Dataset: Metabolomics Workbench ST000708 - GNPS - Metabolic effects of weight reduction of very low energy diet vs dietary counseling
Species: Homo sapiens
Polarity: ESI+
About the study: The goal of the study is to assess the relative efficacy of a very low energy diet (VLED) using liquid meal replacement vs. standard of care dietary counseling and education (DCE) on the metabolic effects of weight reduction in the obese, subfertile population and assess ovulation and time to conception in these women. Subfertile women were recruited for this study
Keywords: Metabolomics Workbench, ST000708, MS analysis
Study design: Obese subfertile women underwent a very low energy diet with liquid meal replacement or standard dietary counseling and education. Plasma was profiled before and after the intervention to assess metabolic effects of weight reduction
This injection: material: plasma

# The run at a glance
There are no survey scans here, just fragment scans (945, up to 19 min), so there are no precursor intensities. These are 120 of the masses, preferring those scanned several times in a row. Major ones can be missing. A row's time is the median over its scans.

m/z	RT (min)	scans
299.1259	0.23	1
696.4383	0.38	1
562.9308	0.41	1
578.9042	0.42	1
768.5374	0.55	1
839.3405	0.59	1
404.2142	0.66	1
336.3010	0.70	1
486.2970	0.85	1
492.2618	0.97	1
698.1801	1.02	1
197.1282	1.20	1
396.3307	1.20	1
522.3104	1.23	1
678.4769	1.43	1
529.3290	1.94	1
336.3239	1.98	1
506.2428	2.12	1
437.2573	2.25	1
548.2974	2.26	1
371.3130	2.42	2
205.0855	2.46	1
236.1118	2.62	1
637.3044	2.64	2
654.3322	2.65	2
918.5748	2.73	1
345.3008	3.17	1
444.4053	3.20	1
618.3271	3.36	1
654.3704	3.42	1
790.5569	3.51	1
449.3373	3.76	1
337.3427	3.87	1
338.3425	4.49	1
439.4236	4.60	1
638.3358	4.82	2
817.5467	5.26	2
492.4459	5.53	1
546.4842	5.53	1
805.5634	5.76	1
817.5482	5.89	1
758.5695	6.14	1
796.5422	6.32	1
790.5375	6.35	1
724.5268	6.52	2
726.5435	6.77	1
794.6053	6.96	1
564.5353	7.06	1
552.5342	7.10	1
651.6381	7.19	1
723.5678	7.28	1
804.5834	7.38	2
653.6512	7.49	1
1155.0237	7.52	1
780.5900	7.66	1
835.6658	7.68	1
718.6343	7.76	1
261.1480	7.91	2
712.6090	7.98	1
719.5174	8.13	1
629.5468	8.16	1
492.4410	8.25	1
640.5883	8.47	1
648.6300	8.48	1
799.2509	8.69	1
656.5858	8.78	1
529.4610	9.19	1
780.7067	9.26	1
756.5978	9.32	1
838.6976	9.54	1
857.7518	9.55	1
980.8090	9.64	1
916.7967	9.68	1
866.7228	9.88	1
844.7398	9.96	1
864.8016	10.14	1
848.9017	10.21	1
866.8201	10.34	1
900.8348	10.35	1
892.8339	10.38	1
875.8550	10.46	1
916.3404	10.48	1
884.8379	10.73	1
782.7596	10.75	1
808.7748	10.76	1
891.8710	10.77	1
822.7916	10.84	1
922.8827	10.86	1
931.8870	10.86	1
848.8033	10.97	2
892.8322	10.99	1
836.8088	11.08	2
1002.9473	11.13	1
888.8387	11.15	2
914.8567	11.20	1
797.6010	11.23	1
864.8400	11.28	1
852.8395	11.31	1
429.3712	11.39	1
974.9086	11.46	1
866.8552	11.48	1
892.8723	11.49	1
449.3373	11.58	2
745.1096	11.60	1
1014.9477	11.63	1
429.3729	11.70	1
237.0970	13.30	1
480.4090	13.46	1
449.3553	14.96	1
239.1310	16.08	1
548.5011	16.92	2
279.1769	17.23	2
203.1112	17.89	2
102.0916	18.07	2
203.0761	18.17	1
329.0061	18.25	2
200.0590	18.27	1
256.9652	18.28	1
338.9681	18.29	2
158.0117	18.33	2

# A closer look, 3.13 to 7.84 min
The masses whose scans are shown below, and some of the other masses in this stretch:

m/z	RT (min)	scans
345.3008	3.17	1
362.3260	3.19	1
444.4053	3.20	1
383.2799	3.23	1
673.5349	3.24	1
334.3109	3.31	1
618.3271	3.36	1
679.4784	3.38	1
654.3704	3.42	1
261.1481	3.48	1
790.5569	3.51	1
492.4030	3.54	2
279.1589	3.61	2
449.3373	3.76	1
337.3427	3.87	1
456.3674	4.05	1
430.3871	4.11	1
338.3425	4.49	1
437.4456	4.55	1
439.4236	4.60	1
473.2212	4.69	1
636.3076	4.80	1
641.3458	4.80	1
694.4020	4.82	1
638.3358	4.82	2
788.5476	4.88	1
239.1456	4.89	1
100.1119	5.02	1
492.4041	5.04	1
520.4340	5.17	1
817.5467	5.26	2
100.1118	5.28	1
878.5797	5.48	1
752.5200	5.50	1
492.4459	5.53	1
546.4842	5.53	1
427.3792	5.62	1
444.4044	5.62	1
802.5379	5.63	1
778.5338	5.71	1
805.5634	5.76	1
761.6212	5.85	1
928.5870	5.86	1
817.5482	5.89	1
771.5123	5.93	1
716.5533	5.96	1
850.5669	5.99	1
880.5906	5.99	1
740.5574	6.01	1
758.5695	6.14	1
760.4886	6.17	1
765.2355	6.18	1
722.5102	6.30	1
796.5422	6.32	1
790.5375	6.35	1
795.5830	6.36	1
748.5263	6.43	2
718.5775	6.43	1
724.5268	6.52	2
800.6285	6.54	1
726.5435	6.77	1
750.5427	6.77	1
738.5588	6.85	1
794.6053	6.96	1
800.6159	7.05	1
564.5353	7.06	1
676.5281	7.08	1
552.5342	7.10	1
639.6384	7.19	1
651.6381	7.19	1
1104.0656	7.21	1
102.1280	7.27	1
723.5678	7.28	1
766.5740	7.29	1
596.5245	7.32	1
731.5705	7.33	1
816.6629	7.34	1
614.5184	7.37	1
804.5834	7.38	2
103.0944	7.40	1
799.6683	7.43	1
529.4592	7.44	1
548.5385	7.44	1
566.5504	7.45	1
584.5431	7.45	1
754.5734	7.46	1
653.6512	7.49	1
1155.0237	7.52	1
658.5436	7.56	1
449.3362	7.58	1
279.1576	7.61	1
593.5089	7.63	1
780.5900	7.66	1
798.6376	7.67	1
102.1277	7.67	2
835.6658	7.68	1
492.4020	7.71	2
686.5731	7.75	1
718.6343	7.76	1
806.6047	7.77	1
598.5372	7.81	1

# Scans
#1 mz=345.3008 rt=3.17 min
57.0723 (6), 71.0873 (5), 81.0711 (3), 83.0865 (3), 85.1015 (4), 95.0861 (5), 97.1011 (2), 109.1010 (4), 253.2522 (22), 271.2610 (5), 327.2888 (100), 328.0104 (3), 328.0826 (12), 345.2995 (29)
A weak lead: MG 17:0, C20H40O4, [M+H]+.
Peaks:
- 345.2995 precursor
- 327.2888 C20H39O3+ (H2O lost)
- 253.2522 C17H33O+ (C3H8O3 lost)
- 95.0861 C7H11+

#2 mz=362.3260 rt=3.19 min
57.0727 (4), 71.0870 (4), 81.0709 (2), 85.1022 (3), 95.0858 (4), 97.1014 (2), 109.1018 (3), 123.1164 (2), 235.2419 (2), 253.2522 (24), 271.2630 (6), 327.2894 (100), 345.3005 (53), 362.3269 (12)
Elutes with scan 1, and the two masses fit one molecule, C20H40O4, as [M+H]+ there and [M+NH4]+ here. Probably MG 17:0, C20H40O4, as [M+NH4]+.
Peaks:
- 362.3269 precursor
- 345.3005 C20H41O4+ (NH3 lost)
- 327.2894 C20H39O3+ (H2O + NH3 lost)
- 271.2630 C17H35O2+ (C3H9NO2 lost)
- 253.2522 C17H33O+
- 95.0858 C7H11+

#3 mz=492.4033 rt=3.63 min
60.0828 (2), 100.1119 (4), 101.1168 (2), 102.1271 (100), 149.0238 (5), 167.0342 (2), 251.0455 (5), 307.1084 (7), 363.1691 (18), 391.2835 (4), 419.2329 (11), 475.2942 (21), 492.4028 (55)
Candidate ion formulas, none certain: C30H54NO4+ 0.26. Small ions: 102.1271 C6H16N+.

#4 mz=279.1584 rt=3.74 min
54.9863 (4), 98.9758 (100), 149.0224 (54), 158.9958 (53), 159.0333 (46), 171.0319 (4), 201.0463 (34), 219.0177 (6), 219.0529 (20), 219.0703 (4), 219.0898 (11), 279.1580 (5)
Reads as calcium adduct ion (CaC10H27N2O4+).

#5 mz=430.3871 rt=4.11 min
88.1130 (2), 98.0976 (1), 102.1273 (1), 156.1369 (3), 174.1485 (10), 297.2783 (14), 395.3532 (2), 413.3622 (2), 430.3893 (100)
C25H52NO4+; most likely C25H51NO4 as [M+H]+. No structure assigned. Likely class: Fatty Acyls.
Candidates for C25H51NO4 [M+H]+, with the chance of each:
- CCCCCCCCCCCCCCCC(=O)OC(C)CN(CC(C)O)CC(C)O (in silico): 0.17
- something else: 0.83
Peaks:
- 430.3893 precursor
- 413.3622 C25H49O4+ (NH3 lost)
- 395.3532 C25H47O3+ (H2O + NH3 lost)
- 297.2783 C19H37O2+
- 174.1485 C9H20NO2+
- 102.1273 C6H16N+
- 88.1130 C5H14N+

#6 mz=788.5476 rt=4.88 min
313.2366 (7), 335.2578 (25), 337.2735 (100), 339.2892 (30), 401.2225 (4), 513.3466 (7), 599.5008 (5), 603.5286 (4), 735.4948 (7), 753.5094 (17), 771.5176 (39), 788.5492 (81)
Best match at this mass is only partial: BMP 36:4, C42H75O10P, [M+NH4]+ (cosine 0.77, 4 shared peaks). Mass differences fit NH3 to 771.5176, H2O + NH3 to 753.5094.

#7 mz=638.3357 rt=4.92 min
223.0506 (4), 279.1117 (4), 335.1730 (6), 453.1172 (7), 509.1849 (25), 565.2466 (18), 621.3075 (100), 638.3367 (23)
Best ion formula, uncertain: C33H54NO7P2+.
Candidates for C33H50O7P2 [M+NH4]+, with the chance of each:
- CC(C)(C)c1ccc(OP2OCC3(CO2)COP(=O)(Oc2ccc(C(C)(C)C)cc2C(C)(C)C)OC3)c(C(C)(C)C)c1: 0.39
- something else: 0.61
Peaks:
- 638.3367 precursor
- 621.3075 C33H51O7P2+ (NH3 lost)
- 565.2466 C29H43O7P2+ (C4H11N lost)
- 509.1849 C25H35O7P2+
- 335.1730 C12H33O6P2+

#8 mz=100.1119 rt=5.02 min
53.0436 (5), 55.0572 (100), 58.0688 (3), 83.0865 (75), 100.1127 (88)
Ion formula C6H14N+; adduct and structure open. A better scan would help confirm this.

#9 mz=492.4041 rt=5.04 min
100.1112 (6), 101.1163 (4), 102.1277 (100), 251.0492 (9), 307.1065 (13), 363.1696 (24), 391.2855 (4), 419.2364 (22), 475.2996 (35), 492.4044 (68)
Small ions: 102.1277 C6H16N+, 100.1112 C6H14N+.

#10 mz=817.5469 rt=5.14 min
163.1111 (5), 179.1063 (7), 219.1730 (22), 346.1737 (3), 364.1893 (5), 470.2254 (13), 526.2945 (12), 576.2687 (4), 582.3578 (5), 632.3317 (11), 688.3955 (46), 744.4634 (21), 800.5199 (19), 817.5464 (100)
Best ion formula, uncertain: C48H73N4O7+. A better scan would help confirm this.
Peaks:
- 817.5464 precursor
- 800.5199 C48H70N3O7+ (NH3 lost)
- 688.3955 C40H54N3O7+
- 632.3317 C36H46N3O7+
- 582.3578 C38H48NO4+
- 576.2687 C32H38N3O7+
- 526.2945 C34H40NO4+
- 470.2254 C25H32N3O6+
- 364.1893 C23H26NO3+
- 179.1063 C11H15O2+
- 163.1111 C11H15O+

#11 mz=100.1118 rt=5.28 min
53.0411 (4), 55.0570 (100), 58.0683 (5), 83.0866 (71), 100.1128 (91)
Best ion formula, uncertain: C6H14N+. A better scan would help confirm this.

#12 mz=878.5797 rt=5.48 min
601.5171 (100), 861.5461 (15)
PI 36:3, C45H81O13P, [M+NH4]+; phosphatidylinositol by its class-specific fragments.
Peaks:
- 861.5461 C45H82O13P+ (NH3 lost)
- 601.5171 C39H69O4+

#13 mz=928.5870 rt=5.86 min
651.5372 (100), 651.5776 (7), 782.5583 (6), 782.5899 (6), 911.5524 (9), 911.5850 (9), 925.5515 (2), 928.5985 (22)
Level 3: PI 40:6 | C49H83O13P | [M+NH4]+.

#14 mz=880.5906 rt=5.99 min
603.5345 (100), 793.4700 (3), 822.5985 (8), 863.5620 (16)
phosphatidylinositol; PI 36:2; C45H83O13P; [M+NH4]+.
Peaks:
- 863.5620 C45H84O13P+ (NH3 lost)
- 603.5345 C39H71O4+

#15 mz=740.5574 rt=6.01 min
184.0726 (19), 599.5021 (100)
Ion formula C42H79NO7P+; adduct and structure open.
Peaks:
- 599.5021 C39H67O4+
- 184.0726 C5H15NO4P+

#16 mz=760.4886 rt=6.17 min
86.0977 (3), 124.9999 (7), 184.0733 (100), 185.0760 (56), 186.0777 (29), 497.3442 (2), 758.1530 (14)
Ion formula C41H72NNaO8P+; adduct and structure open.

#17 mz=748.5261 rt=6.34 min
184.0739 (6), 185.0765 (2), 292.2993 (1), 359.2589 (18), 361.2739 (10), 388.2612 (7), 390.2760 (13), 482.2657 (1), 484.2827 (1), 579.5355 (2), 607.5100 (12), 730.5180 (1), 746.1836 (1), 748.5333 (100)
Candidate ion formulas, none certain: C45H70N3O6+ 0.08.

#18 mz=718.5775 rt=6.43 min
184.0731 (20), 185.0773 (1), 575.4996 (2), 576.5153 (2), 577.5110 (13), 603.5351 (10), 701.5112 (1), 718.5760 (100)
Lipid: PC O-32:1 (C40H80NO7P, [M+H]+).
Peaks:
- 718.5760 precursor
- 603.5351 C39H71O4+
- 575.4996 C37H67O4+
- 184.0731 C5H15NO4P+

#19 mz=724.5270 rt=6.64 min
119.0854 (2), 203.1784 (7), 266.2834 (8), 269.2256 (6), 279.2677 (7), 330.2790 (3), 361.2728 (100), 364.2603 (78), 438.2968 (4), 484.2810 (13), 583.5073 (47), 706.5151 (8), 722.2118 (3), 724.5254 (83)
A weak lead: PE O-36:5, C41H74NO7P, [M+H]+.
Peaks:
- 724.5254 precursor
- 706.5151 C41H73NO6P+ (H2O lost)
- 583.5073 C39H67O3+
- 484.2810 C25H43NO6P+
- 438.2968 C21H45NO6P+
- 364.2603 C18H39NO4P+
- 361.2728 C23H37O3+
- 279.2677 C19H35O+
- 269.2256 C20H29+
- 266.2834 C18H36N+
- 203.1784 C15H23+

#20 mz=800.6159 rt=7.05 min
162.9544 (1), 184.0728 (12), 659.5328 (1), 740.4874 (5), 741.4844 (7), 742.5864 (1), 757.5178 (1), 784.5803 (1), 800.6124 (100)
Ion formula C45H87NO8P+; adduct and structure open. Likely class: Glycerophospholipids.
Peaks:
- 800.6124 precursor
- 784.5803 C44H83NO8P+ (CH4 lost)
- 184.0728 C5H15NO4P+

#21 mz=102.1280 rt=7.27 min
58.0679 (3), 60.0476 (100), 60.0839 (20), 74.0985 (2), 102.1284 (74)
Best ion formula, uncertain: C6H16N+. Much of the strong signal is not assigned to this ion.

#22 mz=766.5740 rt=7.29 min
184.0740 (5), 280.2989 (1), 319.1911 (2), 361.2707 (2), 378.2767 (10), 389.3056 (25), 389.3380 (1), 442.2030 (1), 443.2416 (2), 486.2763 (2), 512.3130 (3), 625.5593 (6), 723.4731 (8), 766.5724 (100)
Ion formula C44H81NO7P+; adduct and structure open. Likely class: Glycerophospholipids.
Peaks:
- 766.5724 precursor
- 512.3130 C27H47NO6P+
- 389.3056 C25H41O3+
- 319.1911 C19H27O4+
- 280.2989 C19H38N+
- 184.0740 C5H15NO4P+

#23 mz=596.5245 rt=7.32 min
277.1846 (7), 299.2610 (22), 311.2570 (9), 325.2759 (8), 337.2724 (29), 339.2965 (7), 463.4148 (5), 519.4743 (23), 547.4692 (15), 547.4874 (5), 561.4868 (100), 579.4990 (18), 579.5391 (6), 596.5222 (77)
Ion formula C36H70NO5+; adduct and structure open.
Peaks:
- 596.5222 precursor
- 579.4990 C36H67O5+ (NH3 lost)
- 561.4868 C36H65O4+ (H2O + NH3 lost)
- 547.4692 C35H63O4+
- 519.4743 C34H63O3+ (C2H7NO2 lost)
- 463.4148 C30H55O3+
- 337.2724 C21H37O3+
- 311.2570 C19H35O3+
- 299.2610 C21H33N+•

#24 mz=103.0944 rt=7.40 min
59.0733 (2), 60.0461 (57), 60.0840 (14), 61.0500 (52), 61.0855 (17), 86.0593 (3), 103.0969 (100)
Best ion formula, uncertain: C5H12NO+. The selected precursor is its M+1 isotope peak.

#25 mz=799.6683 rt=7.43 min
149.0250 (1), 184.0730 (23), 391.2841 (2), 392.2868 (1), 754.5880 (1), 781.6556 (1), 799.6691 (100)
Lipid: SM 41:2;O2 (C46H91N2O6P, [M+H]+).
Peaks:
- 799.6691 precursor
- 781.6556 C46H90N2O5P+ (H2O lost)
- 184.0730 C5H15NO4P+

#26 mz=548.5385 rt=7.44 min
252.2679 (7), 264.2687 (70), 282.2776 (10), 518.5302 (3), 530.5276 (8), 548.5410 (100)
Ion formula C36H70NO2+; adduct and structure open. Likely class: Sphingolipids.
Peaks:
- 548.5410 precursor
- 530.5276 C36H68NO+ (H2O lost)
- 518.5302 C35H68NO+ (CH2O lost)
- 282.2776 C18H36NO+
- 264.2687 C18H34N+
- 252.2679 C17H34N+

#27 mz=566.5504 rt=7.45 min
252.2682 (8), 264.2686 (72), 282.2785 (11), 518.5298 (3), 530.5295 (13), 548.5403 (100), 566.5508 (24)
The fragments point to ceramide: Cer 18:1;O2/18:0, C36H71NO3, [M+H]+. Double-bond positions are not determined.
Peaks:
- 566.5508 precursor
- 548.5403 C36H70NO2+ (H2O lost)
- 530.5295 C36H68NO+ (2 H2O lost)
- 282.2785 C18H36NO+
- 264.2686 C18H34N+
- 252.2682 C17H34N+

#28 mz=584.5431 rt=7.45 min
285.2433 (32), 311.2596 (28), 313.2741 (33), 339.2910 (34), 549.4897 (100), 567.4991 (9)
Candidate ion formulas, none certain: C39H70NO2+ 0.58. Top candidate: [M+H]+ of C39H69NO2.

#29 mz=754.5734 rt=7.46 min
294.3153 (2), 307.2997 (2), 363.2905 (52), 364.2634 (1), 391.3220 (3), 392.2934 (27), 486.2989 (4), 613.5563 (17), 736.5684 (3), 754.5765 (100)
Ion formula C43H81NO7P+; adduct and structure open.
Peaks:
- 754.5765 precursor
- 613.5563 C41H73O3+
- 486.2989 C25H45NO6P+
- 391.3220 C25H43O3+
- 363.2905 C23H39O3+
- 307.2997 C21H39O+
- 294.3153 C20H40N+

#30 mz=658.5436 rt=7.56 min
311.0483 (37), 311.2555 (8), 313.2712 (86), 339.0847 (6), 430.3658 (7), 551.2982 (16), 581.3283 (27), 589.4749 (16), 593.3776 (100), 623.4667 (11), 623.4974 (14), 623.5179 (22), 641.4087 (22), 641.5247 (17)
Ion formula C41H72NO5+; adduct and structure open. A better scan would help confirm this.

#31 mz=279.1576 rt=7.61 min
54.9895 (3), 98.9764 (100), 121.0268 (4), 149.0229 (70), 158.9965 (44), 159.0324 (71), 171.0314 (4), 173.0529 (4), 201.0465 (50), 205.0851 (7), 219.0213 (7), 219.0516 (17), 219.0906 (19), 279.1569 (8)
Reads as calcium adduct ion (CaC10H27N2O4+).

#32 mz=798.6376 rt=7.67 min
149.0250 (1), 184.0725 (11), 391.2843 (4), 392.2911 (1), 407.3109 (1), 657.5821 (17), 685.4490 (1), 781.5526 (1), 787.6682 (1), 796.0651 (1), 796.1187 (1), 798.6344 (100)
Lipid: PC O-38:3 (C46H88NO7P, [M+H]+).
Peaks:
- 798.6344 precursor
- 657.5821 C43H77O4+
- 392.2911 C20H43NO4P+
- 391.2843 C24H39O4+
- 184.0725 C5H15NO4P+

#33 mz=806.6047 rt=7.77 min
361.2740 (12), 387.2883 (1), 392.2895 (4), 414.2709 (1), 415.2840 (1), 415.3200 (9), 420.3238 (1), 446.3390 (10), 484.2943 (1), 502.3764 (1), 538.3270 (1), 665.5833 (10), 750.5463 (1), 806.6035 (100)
C47H85NO7P+; most likely C47H84NO7P as [M+H]+. No structure assigned. Likely class: Glycerophospholipids.
Peaks:
- 806.6035 precursor
- 750.5463 C43H77NO7P+ (C4H8 lost)
- 538.3270 C29H49NO6P+
- 446.3390 C24H49NO4P+
- 415.3200 C27H43O3+
- 392.2895 C20H43NO4P+
- 387.2883 C25H39O3+
- 361.2740 C23H37O3+

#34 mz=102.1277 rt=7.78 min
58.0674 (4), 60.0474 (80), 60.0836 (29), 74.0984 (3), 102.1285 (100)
Best ion formula, uncertain: C6H16N+. Much of the strong signal is not assigned to this ion.

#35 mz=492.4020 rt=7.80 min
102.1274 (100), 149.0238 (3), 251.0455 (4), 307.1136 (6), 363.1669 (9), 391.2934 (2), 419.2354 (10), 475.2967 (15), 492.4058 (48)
Candidate ion formulas, none certain: C30H54NO4+ 0.12. Small ions: 102.1274 C6H16N+.

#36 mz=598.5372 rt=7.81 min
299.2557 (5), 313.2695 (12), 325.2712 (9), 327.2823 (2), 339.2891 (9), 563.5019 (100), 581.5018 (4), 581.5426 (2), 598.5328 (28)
C36H72NO5+; most likely C36H68O5 as [M+NH4]+. No structure assigned.
Peaks:
- 598.5328 precursor
- 563.5019 C36H67O4+ (H2O + NH3 lost)
- 339.2891 C21H39O3+

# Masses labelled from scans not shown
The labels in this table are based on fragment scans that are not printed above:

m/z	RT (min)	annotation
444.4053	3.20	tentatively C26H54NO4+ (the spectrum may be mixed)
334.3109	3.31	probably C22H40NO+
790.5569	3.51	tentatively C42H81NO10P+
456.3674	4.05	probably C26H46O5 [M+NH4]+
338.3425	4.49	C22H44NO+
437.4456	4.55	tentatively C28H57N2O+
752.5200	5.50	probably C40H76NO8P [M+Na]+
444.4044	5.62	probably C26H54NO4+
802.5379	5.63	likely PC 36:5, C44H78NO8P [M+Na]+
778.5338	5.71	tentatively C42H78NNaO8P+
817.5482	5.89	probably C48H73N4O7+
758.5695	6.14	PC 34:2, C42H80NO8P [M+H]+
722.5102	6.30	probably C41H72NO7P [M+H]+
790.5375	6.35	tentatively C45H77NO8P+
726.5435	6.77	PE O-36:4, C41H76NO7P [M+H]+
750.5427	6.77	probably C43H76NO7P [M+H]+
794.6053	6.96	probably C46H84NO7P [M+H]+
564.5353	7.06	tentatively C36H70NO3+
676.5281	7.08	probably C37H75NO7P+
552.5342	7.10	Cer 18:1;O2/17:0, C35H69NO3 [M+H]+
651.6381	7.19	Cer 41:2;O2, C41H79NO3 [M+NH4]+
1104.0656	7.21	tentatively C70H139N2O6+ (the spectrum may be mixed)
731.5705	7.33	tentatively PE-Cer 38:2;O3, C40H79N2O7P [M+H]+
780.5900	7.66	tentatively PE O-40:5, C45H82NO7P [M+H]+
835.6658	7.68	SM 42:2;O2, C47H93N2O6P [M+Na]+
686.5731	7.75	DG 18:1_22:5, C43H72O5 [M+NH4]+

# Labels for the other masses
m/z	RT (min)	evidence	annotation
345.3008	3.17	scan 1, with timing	probably [M+H]+ of the molecule that gives 362.3260 (likely MG 17:0)
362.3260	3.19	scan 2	likely MG 17:0, C20H40O4 [M+NH4]+
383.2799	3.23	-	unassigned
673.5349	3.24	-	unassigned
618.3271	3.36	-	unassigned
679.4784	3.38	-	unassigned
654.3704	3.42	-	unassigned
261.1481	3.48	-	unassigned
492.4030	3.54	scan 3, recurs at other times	unassigned (perhaps background, or a peak's tail)
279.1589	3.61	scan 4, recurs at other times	probably a calcium adduct ion (perhaps background, or a peak's tail)
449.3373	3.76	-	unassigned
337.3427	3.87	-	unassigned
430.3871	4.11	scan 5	probably C25H51NO4 [M+H]+
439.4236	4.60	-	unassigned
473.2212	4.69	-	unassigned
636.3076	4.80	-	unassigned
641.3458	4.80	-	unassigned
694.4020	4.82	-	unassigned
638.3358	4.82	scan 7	tentatively C33H54NO7P2+
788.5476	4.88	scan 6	unassigned
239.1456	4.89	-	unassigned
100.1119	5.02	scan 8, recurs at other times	probably C6H14N+ (perhaps background, or a peak's tail)
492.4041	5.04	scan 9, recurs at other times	unassigned (perhaps background, or a peak's tail)
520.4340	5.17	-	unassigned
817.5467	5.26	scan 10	tentatively C48H73N4O7+
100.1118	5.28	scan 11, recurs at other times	tentatively C6H14N+ (perhaps background, or a peak's tail)
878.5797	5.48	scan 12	PI 36:3, C45H81O13P [M+NH4]+
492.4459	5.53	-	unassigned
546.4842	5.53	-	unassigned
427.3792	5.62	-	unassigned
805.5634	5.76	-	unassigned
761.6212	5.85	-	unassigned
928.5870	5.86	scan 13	PI 40:6, C49H83O13P [M+NH4]+
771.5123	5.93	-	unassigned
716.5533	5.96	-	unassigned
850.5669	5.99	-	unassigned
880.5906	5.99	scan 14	PI 36:2, C45H83O13P [M+NH4]+
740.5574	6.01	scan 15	C42H79NO7P+
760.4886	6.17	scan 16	C41H72NNaO8P+
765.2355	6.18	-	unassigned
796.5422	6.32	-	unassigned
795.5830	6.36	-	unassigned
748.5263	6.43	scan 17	unassigned
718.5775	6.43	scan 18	PC O-32:1, C40H80NO7P [M+H]+
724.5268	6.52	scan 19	tentatively PE O-36:5, C41H74NO7P [M+H]+
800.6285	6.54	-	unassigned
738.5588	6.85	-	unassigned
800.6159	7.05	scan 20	C45H87NO8P+
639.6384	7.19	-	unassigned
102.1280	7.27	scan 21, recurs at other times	tentatively C6H16N+ (the spectrum may be mixed) (perhaps background, or a peak's tail)
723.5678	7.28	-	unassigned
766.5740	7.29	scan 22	C44H81NO7P+
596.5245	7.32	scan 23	C36H70NO5+
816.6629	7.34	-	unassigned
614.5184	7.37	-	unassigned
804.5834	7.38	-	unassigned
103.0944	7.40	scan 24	perhaps an isotope peak of C5H12NO+
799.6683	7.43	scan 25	SM 41:2;O2, C46H91N2O6P [M+H]+
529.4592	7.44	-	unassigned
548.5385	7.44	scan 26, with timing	probably [M+H-H2O]+ of the molecule that gives 566.5504 (Cer 18:1;O2/18:0)
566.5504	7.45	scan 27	Cer 18:1;O2/18:0, C36H71NO3 [M+H]+
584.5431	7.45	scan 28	unassigned
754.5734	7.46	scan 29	C43H81NO7P+
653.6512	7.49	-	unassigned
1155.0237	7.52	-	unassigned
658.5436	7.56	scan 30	probably C41H72NO5+
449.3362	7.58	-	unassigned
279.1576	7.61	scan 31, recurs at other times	probably a calcium adduct ion (perhaps background, or a peak's tail)
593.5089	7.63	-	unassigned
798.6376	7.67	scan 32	PC O-38:3, C46H88NO7P [M+H]+
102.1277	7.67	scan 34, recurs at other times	tentatively C6H16N+ (the spectrum may be mixed) (perhaps background, or a peak's tail)
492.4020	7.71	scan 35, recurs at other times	unassigned (perhaps background, or a peak's tail)
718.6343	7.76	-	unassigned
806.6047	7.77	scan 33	probably C47H84NO7P [M+H]+
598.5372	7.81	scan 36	probably C36H68O5 [M+NH4]+

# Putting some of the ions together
- At 3.19 min, 2 masses probably come from one molecule, likely MG 17:0 (C20H40O4): 362.3260 [M+NH4]+ and 345.3008 [M+H]+.
- At 7.45 min, 2 masses probably come from one molecule, Cer 18:1;O2/18:0 (C36H71NO3): 566.5504 [M+H]+ and 548.5385 [M+H-H2O]+.